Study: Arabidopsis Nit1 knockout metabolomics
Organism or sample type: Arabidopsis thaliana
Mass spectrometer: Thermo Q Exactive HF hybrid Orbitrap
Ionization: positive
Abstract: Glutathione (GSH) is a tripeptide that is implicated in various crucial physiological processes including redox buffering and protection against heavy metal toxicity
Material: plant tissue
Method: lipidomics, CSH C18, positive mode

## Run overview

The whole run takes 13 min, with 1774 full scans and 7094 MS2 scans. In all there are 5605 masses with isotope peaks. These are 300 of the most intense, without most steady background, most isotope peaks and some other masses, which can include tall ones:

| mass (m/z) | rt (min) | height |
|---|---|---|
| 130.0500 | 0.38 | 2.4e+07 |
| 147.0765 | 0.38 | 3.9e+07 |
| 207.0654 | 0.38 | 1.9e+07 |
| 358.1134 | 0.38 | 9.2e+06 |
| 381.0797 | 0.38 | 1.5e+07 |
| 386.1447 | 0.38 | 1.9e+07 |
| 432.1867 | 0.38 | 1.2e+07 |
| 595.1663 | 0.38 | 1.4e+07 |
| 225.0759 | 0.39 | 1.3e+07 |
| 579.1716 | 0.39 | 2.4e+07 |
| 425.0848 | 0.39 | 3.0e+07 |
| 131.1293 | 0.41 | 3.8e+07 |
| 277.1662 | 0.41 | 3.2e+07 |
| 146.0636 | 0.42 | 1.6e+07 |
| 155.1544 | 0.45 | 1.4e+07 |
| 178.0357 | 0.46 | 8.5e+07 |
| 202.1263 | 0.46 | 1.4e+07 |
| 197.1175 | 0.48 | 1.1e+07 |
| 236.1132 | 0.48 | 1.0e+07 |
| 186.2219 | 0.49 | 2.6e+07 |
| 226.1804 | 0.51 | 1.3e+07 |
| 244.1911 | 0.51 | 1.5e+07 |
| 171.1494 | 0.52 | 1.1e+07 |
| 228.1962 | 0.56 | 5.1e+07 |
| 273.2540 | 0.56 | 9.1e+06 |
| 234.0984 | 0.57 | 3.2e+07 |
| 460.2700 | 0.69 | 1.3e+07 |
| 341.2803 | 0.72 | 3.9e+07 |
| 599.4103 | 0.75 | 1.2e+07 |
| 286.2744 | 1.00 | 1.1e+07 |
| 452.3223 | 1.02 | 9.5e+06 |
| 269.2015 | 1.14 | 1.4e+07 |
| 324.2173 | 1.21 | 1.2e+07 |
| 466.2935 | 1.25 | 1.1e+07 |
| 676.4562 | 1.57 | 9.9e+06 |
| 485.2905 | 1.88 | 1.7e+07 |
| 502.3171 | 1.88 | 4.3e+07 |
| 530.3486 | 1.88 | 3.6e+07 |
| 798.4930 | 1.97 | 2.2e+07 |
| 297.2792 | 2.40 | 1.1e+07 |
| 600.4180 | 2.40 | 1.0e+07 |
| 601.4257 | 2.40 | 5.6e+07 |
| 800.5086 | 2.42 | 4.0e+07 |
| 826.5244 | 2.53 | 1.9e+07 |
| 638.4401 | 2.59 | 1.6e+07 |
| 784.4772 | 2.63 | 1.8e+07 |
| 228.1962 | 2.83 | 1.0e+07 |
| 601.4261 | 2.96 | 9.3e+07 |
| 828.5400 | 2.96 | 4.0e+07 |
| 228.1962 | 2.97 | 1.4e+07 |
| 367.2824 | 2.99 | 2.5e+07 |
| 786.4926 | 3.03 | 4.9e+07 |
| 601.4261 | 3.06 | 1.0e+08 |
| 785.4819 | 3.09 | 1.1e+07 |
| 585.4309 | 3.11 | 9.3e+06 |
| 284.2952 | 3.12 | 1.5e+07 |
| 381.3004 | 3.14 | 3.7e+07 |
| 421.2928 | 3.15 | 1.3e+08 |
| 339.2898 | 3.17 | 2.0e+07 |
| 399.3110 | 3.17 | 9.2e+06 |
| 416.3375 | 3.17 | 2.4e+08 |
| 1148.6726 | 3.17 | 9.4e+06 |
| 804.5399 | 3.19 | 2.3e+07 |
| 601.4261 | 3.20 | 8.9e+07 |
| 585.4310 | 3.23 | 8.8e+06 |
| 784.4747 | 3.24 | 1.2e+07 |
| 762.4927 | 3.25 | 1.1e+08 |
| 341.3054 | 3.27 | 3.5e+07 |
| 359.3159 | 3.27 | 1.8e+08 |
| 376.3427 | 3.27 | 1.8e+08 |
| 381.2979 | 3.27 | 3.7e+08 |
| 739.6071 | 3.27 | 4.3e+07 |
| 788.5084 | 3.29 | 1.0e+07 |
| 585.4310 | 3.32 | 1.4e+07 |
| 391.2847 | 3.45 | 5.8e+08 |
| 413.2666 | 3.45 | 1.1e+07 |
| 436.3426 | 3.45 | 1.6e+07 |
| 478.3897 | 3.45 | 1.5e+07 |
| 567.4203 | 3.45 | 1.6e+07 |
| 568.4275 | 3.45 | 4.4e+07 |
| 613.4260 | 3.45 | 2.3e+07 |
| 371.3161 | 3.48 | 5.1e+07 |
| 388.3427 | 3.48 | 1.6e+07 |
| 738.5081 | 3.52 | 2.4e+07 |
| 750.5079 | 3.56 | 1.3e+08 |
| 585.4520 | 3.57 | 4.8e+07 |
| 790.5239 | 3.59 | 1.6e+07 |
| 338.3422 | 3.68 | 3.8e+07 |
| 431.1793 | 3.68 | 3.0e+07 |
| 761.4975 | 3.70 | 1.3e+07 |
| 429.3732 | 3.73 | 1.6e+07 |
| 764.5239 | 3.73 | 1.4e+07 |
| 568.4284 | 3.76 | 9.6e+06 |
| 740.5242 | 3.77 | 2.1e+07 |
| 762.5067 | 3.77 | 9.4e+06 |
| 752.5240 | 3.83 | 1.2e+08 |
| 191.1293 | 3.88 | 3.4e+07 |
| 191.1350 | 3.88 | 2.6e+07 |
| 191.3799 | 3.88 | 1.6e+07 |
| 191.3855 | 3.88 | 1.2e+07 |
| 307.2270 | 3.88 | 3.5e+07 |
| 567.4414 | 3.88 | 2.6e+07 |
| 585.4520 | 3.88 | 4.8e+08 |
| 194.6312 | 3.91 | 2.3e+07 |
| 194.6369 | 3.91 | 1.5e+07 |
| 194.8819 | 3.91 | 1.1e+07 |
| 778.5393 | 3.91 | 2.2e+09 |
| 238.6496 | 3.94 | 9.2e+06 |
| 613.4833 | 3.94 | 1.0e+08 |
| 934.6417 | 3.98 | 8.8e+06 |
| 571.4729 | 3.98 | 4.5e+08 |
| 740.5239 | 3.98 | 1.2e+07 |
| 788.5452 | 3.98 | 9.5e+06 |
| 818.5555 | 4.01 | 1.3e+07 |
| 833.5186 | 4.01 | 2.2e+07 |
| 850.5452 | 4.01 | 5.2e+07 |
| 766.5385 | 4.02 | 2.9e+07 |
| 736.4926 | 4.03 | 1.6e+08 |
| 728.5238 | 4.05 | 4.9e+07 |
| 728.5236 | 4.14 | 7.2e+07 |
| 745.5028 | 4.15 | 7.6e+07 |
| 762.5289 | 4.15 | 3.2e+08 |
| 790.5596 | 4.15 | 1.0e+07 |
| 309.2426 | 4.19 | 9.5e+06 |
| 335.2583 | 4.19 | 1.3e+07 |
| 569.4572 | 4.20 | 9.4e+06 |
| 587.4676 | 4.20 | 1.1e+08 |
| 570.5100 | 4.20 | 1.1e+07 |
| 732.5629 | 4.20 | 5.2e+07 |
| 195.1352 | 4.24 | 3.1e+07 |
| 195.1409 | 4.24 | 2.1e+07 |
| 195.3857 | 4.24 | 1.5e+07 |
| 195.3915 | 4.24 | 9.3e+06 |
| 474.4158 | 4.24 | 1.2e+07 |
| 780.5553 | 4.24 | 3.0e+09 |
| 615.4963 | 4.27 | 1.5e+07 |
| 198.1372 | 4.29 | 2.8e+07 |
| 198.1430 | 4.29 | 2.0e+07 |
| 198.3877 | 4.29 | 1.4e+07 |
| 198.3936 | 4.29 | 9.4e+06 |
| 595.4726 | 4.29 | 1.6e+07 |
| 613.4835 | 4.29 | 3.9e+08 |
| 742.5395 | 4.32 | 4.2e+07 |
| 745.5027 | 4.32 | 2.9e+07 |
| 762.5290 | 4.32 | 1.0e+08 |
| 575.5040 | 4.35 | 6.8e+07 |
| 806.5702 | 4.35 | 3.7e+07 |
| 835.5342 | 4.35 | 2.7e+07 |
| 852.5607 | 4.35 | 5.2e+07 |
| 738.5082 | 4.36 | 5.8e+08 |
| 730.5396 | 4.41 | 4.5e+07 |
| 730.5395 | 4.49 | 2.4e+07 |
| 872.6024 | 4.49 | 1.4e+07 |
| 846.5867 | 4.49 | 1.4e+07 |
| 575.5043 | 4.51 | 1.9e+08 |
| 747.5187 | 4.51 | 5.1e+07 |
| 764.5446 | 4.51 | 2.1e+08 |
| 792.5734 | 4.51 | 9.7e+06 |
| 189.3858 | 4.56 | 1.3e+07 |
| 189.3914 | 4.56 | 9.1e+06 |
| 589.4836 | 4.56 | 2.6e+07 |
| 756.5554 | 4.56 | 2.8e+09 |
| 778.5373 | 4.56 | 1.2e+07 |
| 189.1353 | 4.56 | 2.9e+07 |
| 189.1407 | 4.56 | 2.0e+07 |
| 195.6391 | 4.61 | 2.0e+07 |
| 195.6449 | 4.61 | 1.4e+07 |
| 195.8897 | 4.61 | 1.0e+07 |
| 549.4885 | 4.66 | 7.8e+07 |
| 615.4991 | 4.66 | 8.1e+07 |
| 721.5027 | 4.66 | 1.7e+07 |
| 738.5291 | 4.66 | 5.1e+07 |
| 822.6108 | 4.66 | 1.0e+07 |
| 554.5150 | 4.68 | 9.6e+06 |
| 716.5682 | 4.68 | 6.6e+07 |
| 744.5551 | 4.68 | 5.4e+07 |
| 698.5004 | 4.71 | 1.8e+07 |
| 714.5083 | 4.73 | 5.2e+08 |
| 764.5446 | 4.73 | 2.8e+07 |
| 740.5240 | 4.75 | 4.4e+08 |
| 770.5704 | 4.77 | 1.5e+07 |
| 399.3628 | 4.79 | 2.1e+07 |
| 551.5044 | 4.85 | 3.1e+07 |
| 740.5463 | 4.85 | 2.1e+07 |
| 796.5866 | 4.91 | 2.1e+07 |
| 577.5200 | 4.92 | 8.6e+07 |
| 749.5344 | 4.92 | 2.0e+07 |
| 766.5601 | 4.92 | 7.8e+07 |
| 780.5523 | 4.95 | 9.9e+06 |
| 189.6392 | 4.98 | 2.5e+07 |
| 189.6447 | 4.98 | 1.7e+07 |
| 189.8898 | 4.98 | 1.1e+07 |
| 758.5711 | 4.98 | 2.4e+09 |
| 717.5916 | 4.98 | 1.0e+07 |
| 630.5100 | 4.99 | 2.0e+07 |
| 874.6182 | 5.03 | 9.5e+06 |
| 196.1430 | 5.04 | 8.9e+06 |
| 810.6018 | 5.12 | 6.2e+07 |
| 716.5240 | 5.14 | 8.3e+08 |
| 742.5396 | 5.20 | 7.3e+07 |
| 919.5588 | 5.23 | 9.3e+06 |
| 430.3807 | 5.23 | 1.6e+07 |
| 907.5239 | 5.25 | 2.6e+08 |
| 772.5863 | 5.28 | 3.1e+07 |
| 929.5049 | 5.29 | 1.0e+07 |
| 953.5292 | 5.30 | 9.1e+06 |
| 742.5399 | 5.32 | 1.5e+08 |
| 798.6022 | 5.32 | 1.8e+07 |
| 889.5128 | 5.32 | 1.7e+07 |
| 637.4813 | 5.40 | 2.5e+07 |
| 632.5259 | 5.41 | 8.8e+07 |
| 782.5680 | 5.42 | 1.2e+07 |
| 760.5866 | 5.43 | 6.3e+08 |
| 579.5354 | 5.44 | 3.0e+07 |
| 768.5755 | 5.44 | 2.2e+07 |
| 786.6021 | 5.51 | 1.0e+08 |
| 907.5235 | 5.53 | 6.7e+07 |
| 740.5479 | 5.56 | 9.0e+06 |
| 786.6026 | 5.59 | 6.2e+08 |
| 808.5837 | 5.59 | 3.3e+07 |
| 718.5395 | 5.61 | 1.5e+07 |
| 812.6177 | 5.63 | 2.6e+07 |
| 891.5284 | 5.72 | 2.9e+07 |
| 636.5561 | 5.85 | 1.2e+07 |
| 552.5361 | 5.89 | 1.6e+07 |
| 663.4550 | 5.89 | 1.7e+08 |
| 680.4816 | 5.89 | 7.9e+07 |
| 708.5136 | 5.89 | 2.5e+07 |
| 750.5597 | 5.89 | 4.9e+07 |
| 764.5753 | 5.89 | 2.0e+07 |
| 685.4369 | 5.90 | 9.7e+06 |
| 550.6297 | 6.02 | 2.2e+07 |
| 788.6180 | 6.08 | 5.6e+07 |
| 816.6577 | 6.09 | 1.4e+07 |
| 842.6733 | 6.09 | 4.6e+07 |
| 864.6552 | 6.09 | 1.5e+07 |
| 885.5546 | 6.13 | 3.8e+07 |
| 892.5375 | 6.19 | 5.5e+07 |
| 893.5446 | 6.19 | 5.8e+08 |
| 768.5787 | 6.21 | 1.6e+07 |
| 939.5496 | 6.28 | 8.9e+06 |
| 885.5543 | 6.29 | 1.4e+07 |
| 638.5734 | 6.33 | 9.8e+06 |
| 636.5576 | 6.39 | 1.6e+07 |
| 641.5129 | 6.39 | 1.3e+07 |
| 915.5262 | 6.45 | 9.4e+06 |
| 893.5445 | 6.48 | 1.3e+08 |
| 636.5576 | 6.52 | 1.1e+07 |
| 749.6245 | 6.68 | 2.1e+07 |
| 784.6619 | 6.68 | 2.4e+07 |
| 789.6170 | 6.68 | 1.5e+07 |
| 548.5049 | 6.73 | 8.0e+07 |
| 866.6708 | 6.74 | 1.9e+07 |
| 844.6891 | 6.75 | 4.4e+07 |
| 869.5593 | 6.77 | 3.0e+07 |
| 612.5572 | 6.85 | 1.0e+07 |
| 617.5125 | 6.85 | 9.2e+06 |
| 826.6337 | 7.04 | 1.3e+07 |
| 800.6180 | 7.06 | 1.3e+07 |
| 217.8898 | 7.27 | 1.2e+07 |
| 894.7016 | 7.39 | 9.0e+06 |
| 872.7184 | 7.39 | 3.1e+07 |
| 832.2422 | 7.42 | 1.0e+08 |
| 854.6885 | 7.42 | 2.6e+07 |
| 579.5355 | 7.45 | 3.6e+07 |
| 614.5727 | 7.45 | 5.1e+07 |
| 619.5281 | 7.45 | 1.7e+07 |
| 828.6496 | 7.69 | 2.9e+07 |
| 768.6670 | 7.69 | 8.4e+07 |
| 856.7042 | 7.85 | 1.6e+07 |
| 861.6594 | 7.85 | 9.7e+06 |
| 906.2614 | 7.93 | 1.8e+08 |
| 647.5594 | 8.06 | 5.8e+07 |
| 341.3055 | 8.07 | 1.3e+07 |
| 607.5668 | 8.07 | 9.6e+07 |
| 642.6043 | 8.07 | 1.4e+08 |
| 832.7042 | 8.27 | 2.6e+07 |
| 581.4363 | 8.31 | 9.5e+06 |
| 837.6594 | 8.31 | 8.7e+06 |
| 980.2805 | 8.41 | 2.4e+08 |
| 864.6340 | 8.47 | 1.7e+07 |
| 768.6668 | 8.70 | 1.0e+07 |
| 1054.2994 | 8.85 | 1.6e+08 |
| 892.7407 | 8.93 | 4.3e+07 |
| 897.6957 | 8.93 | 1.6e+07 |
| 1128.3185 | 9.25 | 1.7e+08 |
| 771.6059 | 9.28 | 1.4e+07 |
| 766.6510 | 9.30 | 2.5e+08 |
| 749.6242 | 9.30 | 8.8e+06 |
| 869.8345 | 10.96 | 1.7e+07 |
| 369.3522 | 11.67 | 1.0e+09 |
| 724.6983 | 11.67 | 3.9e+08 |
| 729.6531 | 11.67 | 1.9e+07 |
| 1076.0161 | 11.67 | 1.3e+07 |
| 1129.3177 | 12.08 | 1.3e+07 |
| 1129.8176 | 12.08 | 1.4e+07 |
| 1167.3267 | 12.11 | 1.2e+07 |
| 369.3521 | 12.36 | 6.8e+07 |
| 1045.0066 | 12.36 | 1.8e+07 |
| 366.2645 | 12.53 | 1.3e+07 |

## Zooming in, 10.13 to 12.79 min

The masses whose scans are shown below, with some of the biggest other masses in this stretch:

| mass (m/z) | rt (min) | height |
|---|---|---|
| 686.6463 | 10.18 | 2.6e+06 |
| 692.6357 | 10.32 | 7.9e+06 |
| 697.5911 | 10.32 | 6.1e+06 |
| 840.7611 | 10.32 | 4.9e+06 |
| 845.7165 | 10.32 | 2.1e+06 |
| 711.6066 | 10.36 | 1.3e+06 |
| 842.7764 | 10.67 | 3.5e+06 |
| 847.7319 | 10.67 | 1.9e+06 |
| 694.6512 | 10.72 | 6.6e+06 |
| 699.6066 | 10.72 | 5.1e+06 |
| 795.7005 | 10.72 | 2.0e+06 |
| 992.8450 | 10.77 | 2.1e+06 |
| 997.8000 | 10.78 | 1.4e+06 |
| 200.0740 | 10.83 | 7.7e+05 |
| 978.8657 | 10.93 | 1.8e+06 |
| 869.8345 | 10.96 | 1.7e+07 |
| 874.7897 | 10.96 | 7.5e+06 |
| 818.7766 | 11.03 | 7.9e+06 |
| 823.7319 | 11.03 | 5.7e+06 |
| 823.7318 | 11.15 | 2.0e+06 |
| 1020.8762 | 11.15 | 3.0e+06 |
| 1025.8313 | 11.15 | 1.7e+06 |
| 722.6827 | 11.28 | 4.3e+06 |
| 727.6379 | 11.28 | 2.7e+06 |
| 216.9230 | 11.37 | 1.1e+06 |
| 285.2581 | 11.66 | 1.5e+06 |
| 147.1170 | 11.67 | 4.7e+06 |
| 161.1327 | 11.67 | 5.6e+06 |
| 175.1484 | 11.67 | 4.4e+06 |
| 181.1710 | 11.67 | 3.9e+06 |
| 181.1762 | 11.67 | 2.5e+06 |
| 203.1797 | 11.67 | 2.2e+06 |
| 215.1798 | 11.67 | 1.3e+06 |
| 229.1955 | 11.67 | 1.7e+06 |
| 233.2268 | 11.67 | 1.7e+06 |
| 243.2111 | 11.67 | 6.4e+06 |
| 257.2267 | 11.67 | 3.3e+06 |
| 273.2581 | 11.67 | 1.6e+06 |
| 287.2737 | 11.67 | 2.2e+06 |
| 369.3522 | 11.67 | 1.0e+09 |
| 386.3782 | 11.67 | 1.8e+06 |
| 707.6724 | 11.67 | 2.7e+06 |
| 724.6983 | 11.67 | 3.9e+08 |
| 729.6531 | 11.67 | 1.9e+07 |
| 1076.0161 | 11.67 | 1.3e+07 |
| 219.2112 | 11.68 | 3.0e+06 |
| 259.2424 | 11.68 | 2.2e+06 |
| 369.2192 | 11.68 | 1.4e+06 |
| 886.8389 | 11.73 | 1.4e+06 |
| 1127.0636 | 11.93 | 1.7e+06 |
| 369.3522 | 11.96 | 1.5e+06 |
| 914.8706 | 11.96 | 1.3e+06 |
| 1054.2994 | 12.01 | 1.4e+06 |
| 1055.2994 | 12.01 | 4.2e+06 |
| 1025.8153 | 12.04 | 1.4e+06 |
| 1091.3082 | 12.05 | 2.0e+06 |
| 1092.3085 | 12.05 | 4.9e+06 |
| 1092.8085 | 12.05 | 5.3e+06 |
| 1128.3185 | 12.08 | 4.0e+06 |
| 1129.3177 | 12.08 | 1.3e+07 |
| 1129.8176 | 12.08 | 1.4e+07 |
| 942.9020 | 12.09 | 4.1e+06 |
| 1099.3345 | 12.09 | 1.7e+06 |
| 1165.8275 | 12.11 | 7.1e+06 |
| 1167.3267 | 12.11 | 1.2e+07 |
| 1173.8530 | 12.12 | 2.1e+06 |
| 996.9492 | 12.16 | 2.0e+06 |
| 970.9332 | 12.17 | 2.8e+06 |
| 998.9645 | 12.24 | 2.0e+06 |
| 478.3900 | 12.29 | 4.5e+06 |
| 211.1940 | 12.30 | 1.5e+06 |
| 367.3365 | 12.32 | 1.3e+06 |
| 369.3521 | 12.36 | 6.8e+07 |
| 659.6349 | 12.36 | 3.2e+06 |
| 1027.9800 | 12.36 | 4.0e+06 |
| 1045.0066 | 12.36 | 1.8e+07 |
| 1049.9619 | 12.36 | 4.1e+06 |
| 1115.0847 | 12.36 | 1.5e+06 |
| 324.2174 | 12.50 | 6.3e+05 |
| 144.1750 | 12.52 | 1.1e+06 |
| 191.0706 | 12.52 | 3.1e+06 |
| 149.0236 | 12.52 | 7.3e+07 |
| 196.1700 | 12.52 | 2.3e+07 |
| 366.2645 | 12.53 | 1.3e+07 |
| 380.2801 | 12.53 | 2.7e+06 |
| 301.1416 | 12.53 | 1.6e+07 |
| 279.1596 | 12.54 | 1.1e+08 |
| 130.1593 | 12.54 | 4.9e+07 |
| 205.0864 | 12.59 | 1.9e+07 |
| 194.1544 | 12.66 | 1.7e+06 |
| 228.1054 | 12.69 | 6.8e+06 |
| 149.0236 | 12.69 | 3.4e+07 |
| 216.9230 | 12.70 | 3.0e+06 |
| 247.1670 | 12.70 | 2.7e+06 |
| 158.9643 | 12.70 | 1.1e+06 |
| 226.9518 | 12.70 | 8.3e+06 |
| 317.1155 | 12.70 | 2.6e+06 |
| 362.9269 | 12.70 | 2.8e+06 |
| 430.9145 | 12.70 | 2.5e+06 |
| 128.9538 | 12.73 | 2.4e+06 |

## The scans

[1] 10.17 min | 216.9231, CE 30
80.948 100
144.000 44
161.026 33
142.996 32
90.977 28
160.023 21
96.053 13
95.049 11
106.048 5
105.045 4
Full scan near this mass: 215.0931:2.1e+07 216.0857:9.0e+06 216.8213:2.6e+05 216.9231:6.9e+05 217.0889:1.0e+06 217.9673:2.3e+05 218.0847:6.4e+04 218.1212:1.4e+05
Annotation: Probably not a sample metabolite as such: salt cluster ion, C2O2ClF3Na3+. Confidence 0.97. The spectrum may be mixed.

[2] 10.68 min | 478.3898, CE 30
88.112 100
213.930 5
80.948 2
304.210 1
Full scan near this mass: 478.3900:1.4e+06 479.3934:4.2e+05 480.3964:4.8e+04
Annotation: Composition C29H52NO4+; not identified further. Confidence 0.91. Likely class: Steroids and steroid derivatives.
Peak assignments:
  m/z 88.112 C5H14N+

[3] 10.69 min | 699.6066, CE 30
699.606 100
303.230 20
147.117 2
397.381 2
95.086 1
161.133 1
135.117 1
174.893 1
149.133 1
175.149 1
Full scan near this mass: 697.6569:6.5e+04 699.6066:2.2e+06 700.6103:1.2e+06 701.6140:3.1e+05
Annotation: Likely SE 29:1/18:2, CCCCCC=CCC=CCCCCCCCC(=O)OC1CCC2(C)C(=CCC3C2CCC2(C)C(C(C)CCC(CC)C(C)C)CCC32)C1 or a close isomer (C47H80O2, [M+Na]+). Confidence 0.80. Likely class: Steroids and steroid derivatives.
Peak assignments:
  m/z 95.086 C7H11+
  m/z 135.117 C10H15+
  m/z 147.117 C11H15+
  m/z 149.133 C11H17+
  m/z 161.133 C12H17+
  m/z 175.149 C13H19+
  m/z 303.230 C18H32NaO2+
  m/z 699.606 C47H80NaO2+ precursor

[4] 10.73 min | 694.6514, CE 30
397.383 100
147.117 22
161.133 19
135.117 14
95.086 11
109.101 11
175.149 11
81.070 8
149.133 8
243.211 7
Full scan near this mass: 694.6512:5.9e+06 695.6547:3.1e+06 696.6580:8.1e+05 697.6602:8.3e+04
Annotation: Comes out with scan 3, and together they fit one molecule, C47H80O2, as [M+Na]+ there and [M+NH4]+ here. That would make the ion C47H84NO2+.
Ranked candidates for C47H80O2 [M+NH4]+:
  CCCCCCCCC=CCC=CCCCCC(=O)OC1CCC2(C)C(=CCC3C2CCC2(C)C(C(C)CCC(CC)C(C)C)CCC32)C1 (in silico) 0.09
  CCCCCCCCCC=CC=CCCCCCC(=O)OC1CCC2(C)C(=CCC3C2CCC2(C)C(C(C)CCC(C)C(C)C)CCC32)C1 0.04
  none of these 0.87
Peak assignments:
  m/z 81.070 C6H9+
  m/z 95.086 C7H11+
  m/z 109.101 C8H13+
  m/z 135.117 C10H15+
  m/z 147.117 C11H15+
  m/z 149.133 C11H17+
  m/z 161.133 C12H17+
  m/z 175.149 C13H19+
  m/z 243.211 C18H27+
  m/z 397.383 C29H49+

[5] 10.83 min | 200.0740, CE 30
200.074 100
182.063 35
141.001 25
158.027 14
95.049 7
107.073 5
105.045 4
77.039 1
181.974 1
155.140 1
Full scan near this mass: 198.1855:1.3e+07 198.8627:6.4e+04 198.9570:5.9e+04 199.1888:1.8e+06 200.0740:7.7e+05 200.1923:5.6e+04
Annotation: Ion formula probably C9H14NO2S+. Confidence 0.60.
Peak assignments:
  m/z 95.049 C6H7O+
  m/z 107.073 C7H9N+•
  m/z 141.001 C6H5O2S+ (C3H9N lost)
  m/z 158.027 C6H8NO2S+ (C3H6 lost)
  m/z 182.063 C9H12NOS+ (H2O lost)
  m/z 200.074 C9H14NO2S+ precursor

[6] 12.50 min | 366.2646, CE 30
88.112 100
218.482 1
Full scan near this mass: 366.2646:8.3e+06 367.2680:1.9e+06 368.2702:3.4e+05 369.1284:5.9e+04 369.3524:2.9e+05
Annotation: Composition C21H36NO4+; not identified further. This scan alone may not settle the call. Confidence 0.92.
Peak assignments:
  m/z 88.112 C5H14N+

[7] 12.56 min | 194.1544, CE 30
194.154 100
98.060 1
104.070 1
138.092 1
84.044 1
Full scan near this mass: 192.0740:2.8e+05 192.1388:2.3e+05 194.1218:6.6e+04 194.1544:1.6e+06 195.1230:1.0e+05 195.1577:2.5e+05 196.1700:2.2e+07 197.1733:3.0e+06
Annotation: Composition C12H20NO+; not identified further. Confidence 0.96.
Peak assignments:
  m/z 84.044 C4H6NO+
  m/z 98.060 C5H8NO+ (C7H12 lost)
  m/z 138.092 C8H12NO+ (C4H8 lost)
  m/z 194.154 C12H20NO+ precursor

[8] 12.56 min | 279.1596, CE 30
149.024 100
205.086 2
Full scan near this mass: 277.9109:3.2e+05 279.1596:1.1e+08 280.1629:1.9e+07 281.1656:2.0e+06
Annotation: Tentatively Dibutyl phthalate, CCCCOC(=O)c1ccccc1C(=O)OCCCC or a related isomer (C16H22O4, [M+H]+). Confidence 0.61. Likely class: Benzene and substituted derivatives.
Ranked candidates for C16H22O4 [M+H]+:
  Dibutyl phthalate, CCCCOC(=O)c1ccccc1C(=O)OCCCC 0.48
  Diisobutyl phthalate, CC(C)COC(=O)c1ccccc1C(=O)OCC(C)C 0.07
  Octyl hydrogen phthalate, CCCCCCCCOC(=O)c1ccccc1C(=O)O 0.05
  none of these 0.40
Peak assignments:
  m/z 149.024 C8H5O3+

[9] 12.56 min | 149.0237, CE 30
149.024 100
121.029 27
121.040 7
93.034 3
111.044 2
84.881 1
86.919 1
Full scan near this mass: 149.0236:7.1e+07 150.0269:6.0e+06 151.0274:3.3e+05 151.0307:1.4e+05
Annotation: Composition C8H5O3+; not identified further. Confidence 1.00.
Peak assignments:
  m/z 93.034 C6H5O+ (C2O2 lost)
  m/z 121.029 C7H5O2+ (CO lost)
  m/z 149.024 C8H5O3+ precursor

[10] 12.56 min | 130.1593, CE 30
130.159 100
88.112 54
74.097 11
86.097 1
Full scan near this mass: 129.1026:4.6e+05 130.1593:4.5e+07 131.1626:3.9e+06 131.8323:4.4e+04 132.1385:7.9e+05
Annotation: Composition C8H20N+; not identified further. Confidence 1.00.
Peak assignments:
  m/z 74.097 C4H12N+ (C4H8 lost)
  m/z 88.112 C5H14N+ (C3H6 lost)
  m/z 130.159 C8H20N+ precursor

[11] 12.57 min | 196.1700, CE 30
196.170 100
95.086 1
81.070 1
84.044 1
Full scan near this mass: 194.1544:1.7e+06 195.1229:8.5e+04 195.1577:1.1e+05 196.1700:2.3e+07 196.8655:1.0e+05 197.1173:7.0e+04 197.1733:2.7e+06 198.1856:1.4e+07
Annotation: Composition C12H22NO+; not identified further. Confidence 1.00.
Peak assignments:
  m/z 81.070 C6H9+
  m/z 84.044 C4H6NO+
  m/z 95.086 C7H11+
  m/z 196.170 C12H22NO+ precursor

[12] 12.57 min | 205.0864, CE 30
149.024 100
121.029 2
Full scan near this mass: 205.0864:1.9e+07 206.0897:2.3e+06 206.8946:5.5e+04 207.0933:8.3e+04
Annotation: Composition C12H13O3+; not identified further. Confidence 1.00.
Peak assignments:
  m/z 149.024 C8H5O3+ (C4H8 lost)

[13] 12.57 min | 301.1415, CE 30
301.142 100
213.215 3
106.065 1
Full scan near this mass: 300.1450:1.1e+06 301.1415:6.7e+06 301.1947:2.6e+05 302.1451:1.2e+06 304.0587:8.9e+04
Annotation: Composition C16H22NaO4+; not identified further. This ion alone may not settle the call.

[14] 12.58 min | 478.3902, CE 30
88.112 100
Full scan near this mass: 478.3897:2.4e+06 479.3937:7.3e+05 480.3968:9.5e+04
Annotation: Composition C29H52NO4+; not identified further. This scan alone may not settle the call. Confidence 0.90.
Peak assignments:
  m/z 88.112 C5H14N+

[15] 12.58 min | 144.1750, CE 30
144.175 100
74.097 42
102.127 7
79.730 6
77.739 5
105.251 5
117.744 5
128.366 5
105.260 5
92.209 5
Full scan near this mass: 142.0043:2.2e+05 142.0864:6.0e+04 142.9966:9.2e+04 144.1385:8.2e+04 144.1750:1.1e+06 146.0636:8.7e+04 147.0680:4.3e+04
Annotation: Ion C9H22N+, likely [M+H]+ of C9H21N; structure open. Confidence 0.82.
Peak assignments:
  m/z 74.097 C4H12N+ (C5H10 lost)
  m/z 102.127 C6H16N+ (C3H6 lost)
  m/z 144.175 C9H22N+ precursor

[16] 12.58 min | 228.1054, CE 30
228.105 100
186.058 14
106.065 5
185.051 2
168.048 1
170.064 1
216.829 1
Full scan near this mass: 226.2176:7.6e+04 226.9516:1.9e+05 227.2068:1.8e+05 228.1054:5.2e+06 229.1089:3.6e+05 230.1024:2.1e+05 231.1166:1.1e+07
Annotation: Ion C11H18NO2S+; neutral C11H17NO2S, RDBE 4; structure open.
Peak assignments:
  m/z 106.065 C7H8N+
  m/z 168.048 C8H10NOS+ (C3H8O lost)
  m/z 170.064 C8H12NOS+ (C3H6O lost)
  m/z 185.051 C8H11NO2S+•
  m/z 186.058 C8H12NO2S+ (C3H6 lost)
  m/z 228.105 C11H18NO2S+ precursor

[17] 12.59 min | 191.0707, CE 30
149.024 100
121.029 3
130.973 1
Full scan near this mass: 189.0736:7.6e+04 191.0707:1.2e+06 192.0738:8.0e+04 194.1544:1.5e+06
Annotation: Composition C11H11O3+; not identified further. Confidence 0.95.
Ranked candidates for C11H12O4 [M+H-H2O]+:
  2-propoxycarbonylbenzoic acid, CCCOC(=O)c1ccccc1C(=O)O 0.30
  none of these 0.70
Peak assignments:
  m/z 149.024 C8H5O3+ (C3H6 lost)

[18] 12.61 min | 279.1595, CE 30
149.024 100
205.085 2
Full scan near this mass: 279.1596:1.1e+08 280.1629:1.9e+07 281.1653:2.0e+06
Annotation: Tentatively Dibutyl phthalate, CCCCOC(=O)c1ccccc1C(=O)OCCCC or a related isomer (C16H22O4, [M+H]+). Confidence 0.63. Likely class: Benzene and substituted derivatives.
Ranked candidates for C16H22O4 [M+H]+:
  Dibutyl phthalate, CCCCOC(=O)c1ccccc1C(=O)OCCCC 0.48
  Diisobutyl phthalate, CC(C)COC(=O)c1ccccc1C(=O)OCC(C)C 0.06
  Octyl hydrogen phthalate, CCCCCCCCOC(=O)c1ccccc1C(=O)O 0.05
  none of these 0.41
Peak assignments:
  m/z 149.024 C8H5O3+

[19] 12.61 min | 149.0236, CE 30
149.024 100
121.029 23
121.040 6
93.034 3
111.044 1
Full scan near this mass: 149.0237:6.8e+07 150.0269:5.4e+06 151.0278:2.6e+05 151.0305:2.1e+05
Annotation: Composition C8H5O3+; not identified further. Confidence 1.00.
Peak assignments:
  m/z 93.034 C6H5O+ (C2O2 lost)
  m/z 121.029 C7H5O2+ (CO lost)
  m/z 149.024 C8H5O3+ precursor

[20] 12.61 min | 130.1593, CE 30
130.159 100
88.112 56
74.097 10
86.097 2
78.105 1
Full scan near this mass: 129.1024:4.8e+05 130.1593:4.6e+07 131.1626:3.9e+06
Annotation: Composition C8H20N+; not identified further. Confidence 1.00.
Peak assignments:
  m/z 74.097 C4H12N+ (C4H8 lost)
  m/z 88.112 C5H14N+ (C3H6 lost)
  m/z 130.159 C8H20N+ precursor

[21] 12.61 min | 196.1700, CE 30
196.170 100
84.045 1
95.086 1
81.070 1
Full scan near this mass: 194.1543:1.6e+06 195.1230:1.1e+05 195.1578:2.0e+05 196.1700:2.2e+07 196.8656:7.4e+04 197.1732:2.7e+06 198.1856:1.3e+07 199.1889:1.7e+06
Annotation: Composition C12H22NO+; not identified further. Confidence 1.00.
Peak assignments:
  m/z 81.070 C6H9+
  m/z 84.045 C4H6NO+
  m/z 95.086 C7H11+
  m/z 196.170 C12H22NO+ precursor

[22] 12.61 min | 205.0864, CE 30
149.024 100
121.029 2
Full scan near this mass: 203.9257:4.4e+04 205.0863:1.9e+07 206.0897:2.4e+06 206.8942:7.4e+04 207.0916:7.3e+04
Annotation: Composition C12H13O3+; not identified further. Confidence 0.97.
Peak assignments:
  m/z 149.024 C8H5O3+ (C4H8 lost)

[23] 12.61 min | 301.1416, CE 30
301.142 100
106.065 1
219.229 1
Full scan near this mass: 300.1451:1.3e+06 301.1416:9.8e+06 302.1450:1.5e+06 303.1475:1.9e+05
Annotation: Ion formula probably C16H22NaO4+. This scan alone may not settle the call.

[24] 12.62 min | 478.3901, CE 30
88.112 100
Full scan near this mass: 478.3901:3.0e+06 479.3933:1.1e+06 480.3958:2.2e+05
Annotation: Composition C29H52NO4+; not identified further. Confidence 0.91. Likely class: Steroids and steroid derivatives. This scan alone may not settle the call.
Peak assignments:
  m/z 88.112 C5H14N+

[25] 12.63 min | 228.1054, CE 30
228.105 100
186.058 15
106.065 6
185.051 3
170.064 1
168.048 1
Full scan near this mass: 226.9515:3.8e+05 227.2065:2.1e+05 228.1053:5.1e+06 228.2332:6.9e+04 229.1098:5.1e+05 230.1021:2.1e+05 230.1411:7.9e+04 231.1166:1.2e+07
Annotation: C11H18NO2S+ fits the precursor's mass; [M+H]+ of C11H17NO2S. Structure not assigned.
Peak assignments:
  m/z 106.065 C7H8N+
  m/z 168.048 C8H10NOS+ (C3H8O lost)
  m/z 170.064 C8H12NOS+ (C3H6O lost)
  m/z 185.051 C8H11NO2S+•
  m/z 186.058 C8H12NO2S+ (C3H6 lost)
  m/z 228.105 C11H18NO2S+ precursor

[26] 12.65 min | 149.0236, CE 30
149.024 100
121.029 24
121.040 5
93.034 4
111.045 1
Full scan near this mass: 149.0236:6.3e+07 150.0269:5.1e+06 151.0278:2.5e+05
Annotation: Composition C8H5O3+; not identified further. Confidence 1.00.
Peak assignments:
  m/z 93.034 C6H5O+ (C2O2 lost)
  m/z 121.029 C7H5O2+ (CO lost)
  m/z 149.024 C8H5O3+ precursor

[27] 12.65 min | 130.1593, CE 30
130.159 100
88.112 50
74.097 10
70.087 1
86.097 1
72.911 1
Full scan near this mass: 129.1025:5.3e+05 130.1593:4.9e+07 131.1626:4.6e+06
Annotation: Composition C8H20N+; not identified further. Confidence 1.00. Likely class: Organonitrogen compounds.
Peak assignments:
  m/z 74.097 C4H12N+ (C4H8 lost)
  m/z 88.112 C5H14N+ (C3H6 lost)
  m/z 130.159 C8H20N+ precursor

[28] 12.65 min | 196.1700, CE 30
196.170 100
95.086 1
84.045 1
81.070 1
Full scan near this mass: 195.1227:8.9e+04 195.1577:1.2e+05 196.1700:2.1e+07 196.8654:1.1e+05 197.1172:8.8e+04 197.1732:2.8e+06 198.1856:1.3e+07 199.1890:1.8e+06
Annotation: Composition C12H22NO+; not identified further. Confidence 1.00.
Peak assignments:
  m/z 81.070 C6H9+
  m/z 84.045 C4H6NO+
  m/z 95.086 C7H11+
  m/z 196.170 C12H22NO+ precursor

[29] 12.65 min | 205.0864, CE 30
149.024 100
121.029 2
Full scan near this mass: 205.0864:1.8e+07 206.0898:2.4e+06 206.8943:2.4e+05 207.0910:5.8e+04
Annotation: Composition C12H13O3+; not identified further. Confidence 1.00.
Ranked candidates for C12H14O4 [M+H-H2O]+:
  Monobutyl phthalate, CCCCOC(=O)c1ccccc1C(=O)O 0.10
  none of these 0.90
Peak assignments:
  m/z 149.024 C8H5O3+ (C4H8 lost)

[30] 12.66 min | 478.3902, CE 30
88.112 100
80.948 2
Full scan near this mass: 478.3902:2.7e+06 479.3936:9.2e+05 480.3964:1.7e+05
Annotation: Ion formula probably C29H52NO4+. Confidence 0.71.
Peak assignments:
  m/z 88.112 C5H14N+

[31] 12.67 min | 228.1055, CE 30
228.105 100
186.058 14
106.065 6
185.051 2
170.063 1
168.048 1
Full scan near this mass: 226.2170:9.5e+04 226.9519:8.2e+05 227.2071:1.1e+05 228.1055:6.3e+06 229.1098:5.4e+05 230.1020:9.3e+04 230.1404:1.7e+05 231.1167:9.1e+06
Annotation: Candidate ion formulas, none certain: C11H18NO2S+, score 0.88. The first would be C11H17NO2S as [M+H]+. If C11H18NO2S+: peaks explained: 186.058 C8H12NO2S+, 170.063 C8H12NOS+, 168.048 C8H10NOS+, 106.065 C7H8N+. Losses from the precursor: C3H6 to 186.058.

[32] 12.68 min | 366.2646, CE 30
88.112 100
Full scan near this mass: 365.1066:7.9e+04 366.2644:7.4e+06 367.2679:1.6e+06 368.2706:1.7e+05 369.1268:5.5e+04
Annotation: Composition C21H36NO4+; not identified further. This scan alone may not settle the call. Confidence 0.92.
Peak assignments:
  m/z 88.112 C5H14N+

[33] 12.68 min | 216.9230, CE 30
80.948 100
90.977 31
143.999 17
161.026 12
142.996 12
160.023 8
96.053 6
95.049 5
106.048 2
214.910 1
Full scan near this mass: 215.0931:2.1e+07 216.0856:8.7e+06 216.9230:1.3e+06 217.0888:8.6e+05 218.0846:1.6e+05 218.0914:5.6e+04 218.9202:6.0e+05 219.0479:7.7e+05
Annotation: Probably not a sample metabolite as such: salt cluster ion, C2O2ClF3Na3+. Confidence 0.97.

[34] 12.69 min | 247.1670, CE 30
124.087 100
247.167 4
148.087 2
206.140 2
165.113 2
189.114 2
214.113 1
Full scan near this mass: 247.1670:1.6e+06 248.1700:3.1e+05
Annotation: Ion formula probably C12H19N6+. Confidence 0.74.
Peak assignments:
  m/z 124.087 C6H10N3+
  m/z 247.167 C12H19N6+ precursor

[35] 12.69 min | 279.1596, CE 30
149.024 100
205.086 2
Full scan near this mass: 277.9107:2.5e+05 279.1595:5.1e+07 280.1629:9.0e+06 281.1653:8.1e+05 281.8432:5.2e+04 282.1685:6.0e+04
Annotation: Tentatively Dibutyl phthalate, CCCCOC(=O)c1ccccc1C(=O)OCCCC or a related isomer (C16H22O4, [M+H]+). Confidence 0.61. Likely class: Benzene and substituted derivatives.
Ranked candidates for C16H22O4 [M+H]+:
  Dibutyl phthalate, CCCCOC(=O)c1ccccc1C(=O)OCCCC 0.47
  Diisobutyl phthalate, CC(C)COC(=O)c1ccccc1C(=O)OCC(C)C 0.06
  Octyl hydrogen phthalate, CCCCCCCCOC(=O)c1ccccc1C(=O)O 0.05
  none of these 0.42
Peak assignments:
  m/z 149.024 C8H5O3+

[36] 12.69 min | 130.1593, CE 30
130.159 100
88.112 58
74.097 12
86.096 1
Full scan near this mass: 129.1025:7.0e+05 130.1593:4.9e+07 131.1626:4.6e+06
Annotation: Composition C8H20N+; not identified further. Confidence 1.00. Likely class: Organonitrogen compounds.
Peak assignments:
  m/z 74.097 C4H12N+ (C4H8 lost)
  m/z 88.112 C5H14N+ (C3H6 lost)
  m/z 130.159 C8H20N+ precursor

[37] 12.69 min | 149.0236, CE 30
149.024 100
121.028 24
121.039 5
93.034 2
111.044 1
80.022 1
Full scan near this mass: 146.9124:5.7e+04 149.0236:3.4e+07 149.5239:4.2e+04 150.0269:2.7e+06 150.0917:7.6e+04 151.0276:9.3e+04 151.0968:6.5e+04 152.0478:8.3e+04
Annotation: Composition C8H5O3+; not identified further. Confidence 1.00.
Peak assignments:
  m/z 93.034 C6H5O+ (C2O2 lost)
  m/z 121.028 C7H5O2+ (CO lost)
  m/z 149.024 C8H5O3+ precursor

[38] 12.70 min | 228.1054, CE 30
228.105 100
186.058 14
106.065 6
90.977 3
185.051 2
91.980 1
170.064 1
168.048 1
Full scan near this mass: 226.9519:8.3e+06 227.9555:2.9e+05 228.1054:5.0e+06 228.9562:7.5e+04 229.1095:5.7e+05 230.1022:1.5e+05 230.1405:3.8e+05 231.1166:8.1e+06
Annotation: C11H18NO2S+ fits the precursor's mass; [M+H]+ of C11H17NO2S. Structure not assigned.
Peak assignments:
  m/z 91.980 CH2NO2S+
  m/z 106.065 C7H8N+
  m/z 168.048 C8H10NOS+ (C3H8O lost)
  m/z 170.064 C8H12NOS+ (C3H6O lost)
  m/z 185.051 C8H11NO2S+•
  m/z 186.058 C8H12NO2S+ (C3H6 lost)
  m/z 228.105 C11H18NO2S+ precursor

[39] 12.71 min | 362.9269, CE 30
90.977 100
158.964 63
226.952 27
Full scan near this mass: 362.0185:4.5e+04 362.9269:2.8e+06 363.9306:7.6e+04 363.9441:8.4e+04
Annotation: Likely salt cluster ion. Confidence 0.80.

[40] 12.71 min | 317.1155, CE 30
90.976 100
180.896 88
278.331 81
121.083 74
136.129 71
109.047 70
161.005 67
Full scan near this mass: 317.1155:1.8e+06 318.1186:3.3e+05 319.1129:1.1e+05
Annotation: Composition C16H22KO4+; not identified further. This ion alone may not settle the call. Much of the strong signal is not assigned to this ion.

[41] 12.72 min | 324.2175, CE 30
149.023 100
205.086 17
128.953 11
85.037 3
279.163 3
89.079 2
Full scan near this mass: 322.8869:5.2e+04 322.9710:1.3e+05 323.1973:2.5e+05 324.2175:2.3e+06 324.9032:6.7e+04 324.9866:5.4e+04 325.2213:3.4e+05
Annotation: Tentatively 2-O-(3-methylbutyl) 1-O-pentyl benzene-1,2-dicarboxylate, CCCCCOC(=O)c1ccccc1C(=O)OCCC(C)C or a related isomer (C18H26O4, [M+NH4]+). Confidence 0.50. Likely class: Benzene and substituted derivatives.
Peak assignments:
  m/z 149.023 C8H5O3+

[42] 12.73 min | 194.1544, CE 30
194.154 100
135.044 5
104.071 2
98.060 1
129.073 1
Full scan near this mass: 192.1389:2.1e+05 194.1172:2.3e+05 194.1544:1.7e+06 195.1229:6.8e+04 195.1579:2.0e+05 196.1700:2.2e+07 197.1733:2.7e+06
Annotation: Ion formula probably C12H20NO+. This scan alone may not settle the call.

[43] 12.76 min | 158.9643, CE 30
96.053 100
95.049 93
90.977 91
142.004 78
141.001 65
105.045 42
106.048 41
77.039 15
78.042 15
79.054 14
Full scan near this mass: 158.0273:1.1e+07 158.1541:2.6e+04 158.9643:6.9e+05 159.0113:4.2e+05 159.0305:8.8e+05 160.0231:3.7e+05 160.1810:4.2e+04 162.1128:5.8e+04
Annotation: No confident match or formula. The spectrum may be mixed.

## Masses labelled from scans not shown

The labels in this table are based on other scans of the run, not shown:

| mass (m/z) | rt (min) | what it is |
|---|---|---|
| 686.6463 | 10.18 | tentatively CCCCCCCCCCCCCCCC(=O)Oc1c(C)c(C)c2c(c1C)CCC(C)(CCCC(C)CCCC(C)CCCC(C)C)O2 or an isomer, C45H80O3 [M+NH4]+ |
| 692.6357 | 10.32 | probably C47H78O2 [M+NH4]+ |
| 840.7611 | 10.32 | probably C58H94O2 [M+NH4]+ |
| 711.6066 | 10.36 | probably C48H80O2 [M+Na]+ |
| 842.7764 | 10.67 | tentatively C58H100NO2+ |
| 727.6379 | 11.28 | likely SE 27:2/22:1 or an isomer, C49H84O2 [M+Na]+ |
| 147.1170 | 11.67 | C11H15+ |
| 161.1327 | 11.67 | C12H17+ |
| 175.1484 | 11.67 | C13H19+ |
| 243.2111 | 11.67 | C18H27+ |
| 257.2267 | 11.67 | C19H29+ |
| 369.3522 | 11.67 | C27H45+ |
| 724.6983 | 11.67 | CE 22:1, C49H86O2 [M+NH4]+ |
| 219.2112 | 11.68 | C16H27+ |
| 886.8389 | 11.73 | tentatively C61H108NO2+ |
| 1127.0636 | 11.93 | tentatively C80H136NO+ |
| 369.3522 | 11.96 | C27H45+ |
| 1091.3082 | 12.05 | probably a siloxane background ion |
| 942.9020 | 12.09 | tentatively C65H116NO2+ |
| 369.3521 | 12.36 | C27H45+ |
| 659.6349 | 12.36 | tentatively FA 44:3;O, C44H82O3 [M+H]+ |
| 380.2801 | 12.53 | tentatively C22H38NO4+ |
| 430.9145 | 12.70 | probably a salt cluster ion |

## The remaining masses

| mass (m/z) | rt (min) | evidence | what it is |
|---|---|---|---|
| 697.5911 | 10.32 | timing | probably [M+Na]+ of the molecule that gives 692.6357 (C47H78O2) |
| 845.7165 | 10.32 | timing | probably [M+Na]+ of the molecule that gives 840.7611 (C58H94O2) |
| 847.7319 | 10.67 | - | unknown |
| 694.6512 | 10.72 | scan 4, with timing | probably [M+NH4]+ of the molecule that gives 699.6066 (likely SE 29:1/18:2 or an isomer) |
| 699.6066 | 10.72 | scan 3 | likely SE 29:1/18:2 or an isomer, C47H80O2 [M+Na]+ |
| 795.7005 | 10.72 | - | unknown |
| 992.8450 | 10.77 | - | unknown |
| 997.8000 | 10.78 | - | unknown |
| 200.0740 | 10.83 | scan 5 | tentatively C9H14NO2S+ |
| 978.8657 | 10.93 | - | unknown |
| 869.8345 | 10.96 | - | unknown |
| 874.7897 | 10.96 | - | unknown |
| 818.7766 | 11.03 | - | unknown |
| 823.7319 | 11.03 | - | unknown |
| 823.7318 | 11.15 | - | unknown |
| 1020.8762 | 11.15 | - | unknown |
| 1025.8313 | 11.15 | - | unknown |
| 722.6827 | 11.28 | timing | probably [M+NH4]+ of the molecule that gives 727.6379 (likely SE 27:2/22:1 or an isomer) |
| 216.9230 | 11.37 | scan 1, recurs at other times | probably a salt cluster ion (perhaps background, or a peak's tail) |
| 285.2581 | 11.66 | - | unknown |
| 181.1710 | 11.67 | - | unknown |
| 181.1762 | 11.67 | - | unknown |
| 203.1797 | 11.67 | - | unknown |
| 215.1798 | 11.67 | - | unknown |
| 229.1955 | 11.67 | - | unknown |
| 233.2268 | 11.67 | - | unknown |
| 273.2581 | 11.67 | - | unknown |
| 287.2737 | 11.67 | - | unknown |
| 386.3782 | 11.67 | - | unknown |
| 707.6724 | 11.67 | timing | probably [M+H]+ of the molecule that gives 724.6983 (CE 22:1) |
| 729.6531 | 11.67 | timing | probably [M+Na]+ of the molecule that gives 724.6983 (CE 22:1) |
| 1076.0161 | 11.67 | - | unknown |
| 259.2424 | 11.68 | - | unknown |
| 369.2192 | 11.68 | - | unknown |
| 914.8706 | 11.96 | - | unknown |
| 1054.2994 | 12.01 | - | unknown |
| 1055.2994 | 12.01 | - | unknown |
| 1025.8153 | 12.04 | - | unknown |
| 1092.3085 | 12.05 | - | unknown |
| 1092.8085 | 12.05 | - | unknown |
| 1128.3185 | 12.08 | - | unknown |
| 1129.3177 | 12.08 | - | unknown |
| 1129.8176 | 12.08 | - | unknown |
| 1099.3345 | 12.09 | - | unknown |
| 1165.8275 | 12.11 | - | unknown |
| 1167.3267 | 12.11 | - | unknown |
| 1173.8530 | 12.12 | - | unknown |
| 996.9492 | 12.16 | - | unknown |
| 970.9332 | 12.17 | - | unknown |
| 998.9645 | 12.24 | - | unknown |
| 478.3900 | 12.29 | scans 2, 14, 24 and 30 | C29H52NO4+ |
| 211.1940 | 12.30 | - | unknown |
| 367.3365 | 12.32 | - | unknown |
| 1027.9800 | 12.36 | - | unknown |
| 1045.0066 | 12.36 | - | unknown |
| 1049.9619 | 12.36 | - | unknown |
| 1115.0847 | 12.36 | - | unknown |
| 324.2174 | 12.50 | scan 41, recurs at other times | tentatively 2-O-(3-methylbutyl) 1-O-pentyl benzene-1,2-dicarboxylate or an isomer, C18H26O4 [M+NH4]+, usually a lab contaminant (perhaps background, or a peak's tail) |
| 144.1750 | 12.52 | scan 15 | probably C9H21N [M+H]+ |
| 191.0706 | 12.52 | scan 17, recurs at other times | C11H11O3+ (perhaps background, or a peak's tail) |
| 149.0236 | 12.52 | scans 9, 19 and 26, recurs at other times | C8H5O3+ (perhaps background, or a peak's tail) |
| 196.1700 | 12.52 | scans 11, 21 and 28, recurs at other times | C12H22NO+ (perhaps background, or a peak's tail) |
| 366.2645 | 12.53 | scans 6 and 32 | probably C21H36NO4+ |
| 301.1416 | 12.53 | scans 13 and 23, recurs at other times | probably C16H22NaO4+ (perhaps background, or a peak's tail) |
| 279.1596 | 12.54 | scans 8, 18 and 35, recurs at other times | tentatively Dibutyl phthalate or an isomer, C16H22O4 [M+H]+, usually a lab contaminant (perhaps background, or a peak's tail) |
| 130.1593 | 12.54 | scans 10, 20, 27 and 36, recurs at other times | C8H20N+ (perhaps background, or a peak's tail) |
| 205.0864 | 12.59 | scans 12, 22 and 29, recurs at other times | C12H13O3+ (perhaps background, or a peak's tail) |
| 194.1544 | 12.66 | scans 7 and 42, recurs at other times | C12H20NO+ (perhaps background, or a peak's tail) |
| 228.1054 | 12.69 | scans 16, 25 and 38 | probably C11H17NO2S [M+H]+ |
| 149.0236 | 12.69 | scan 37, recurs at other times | C8H5O3+ (perhaps background, or a peak's tail) |
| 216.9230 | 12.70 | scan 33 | probably a salt cluster ion |
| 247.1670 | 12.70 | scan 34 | tentatively C12H19N6+ |
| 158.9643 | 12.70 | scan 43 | unknown |
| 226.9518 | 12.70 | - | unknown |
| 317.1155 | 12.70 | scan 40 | probably C16H22KO4+ (the spectrum may be mixed) |
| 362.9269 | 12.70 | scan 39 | probably a salt cluster ion |
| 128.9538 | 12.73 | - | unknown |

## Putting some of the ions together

- At 10.32 min, 2 masses probably come from one molecule, C47H78O2: 692.6357 [M+NH4]+ and 697.5911 [M+Na]+.
- At 10.32 min, 2 masses probably come from one molecule, C58H94O2: 840.7611 [M+NH4]+ and 845.7165 [M+Na]+.
- At 10.72 min, 2 masses probably come from one molecule, likely SE 29:1/18:2 or an isomer (C47H80O2): 699.6066 [M+Na]+ and 694.6512 [M+NH4]+.
- At 11.28 min, 2 masses probably come from one molecule, likely SE 27:2/22:1 or an isomer (C49H84O2): 727.6379 [M+Na]+ and 722.6827 [M+NH4]+.
- At 11.67 min, 3 masses probably come from one molecule, CE 22:1 (C49H86O2): 724.6983 [M+NH4]+, 707.6724 [M+H]+ and 729.6531 [M+Na]+.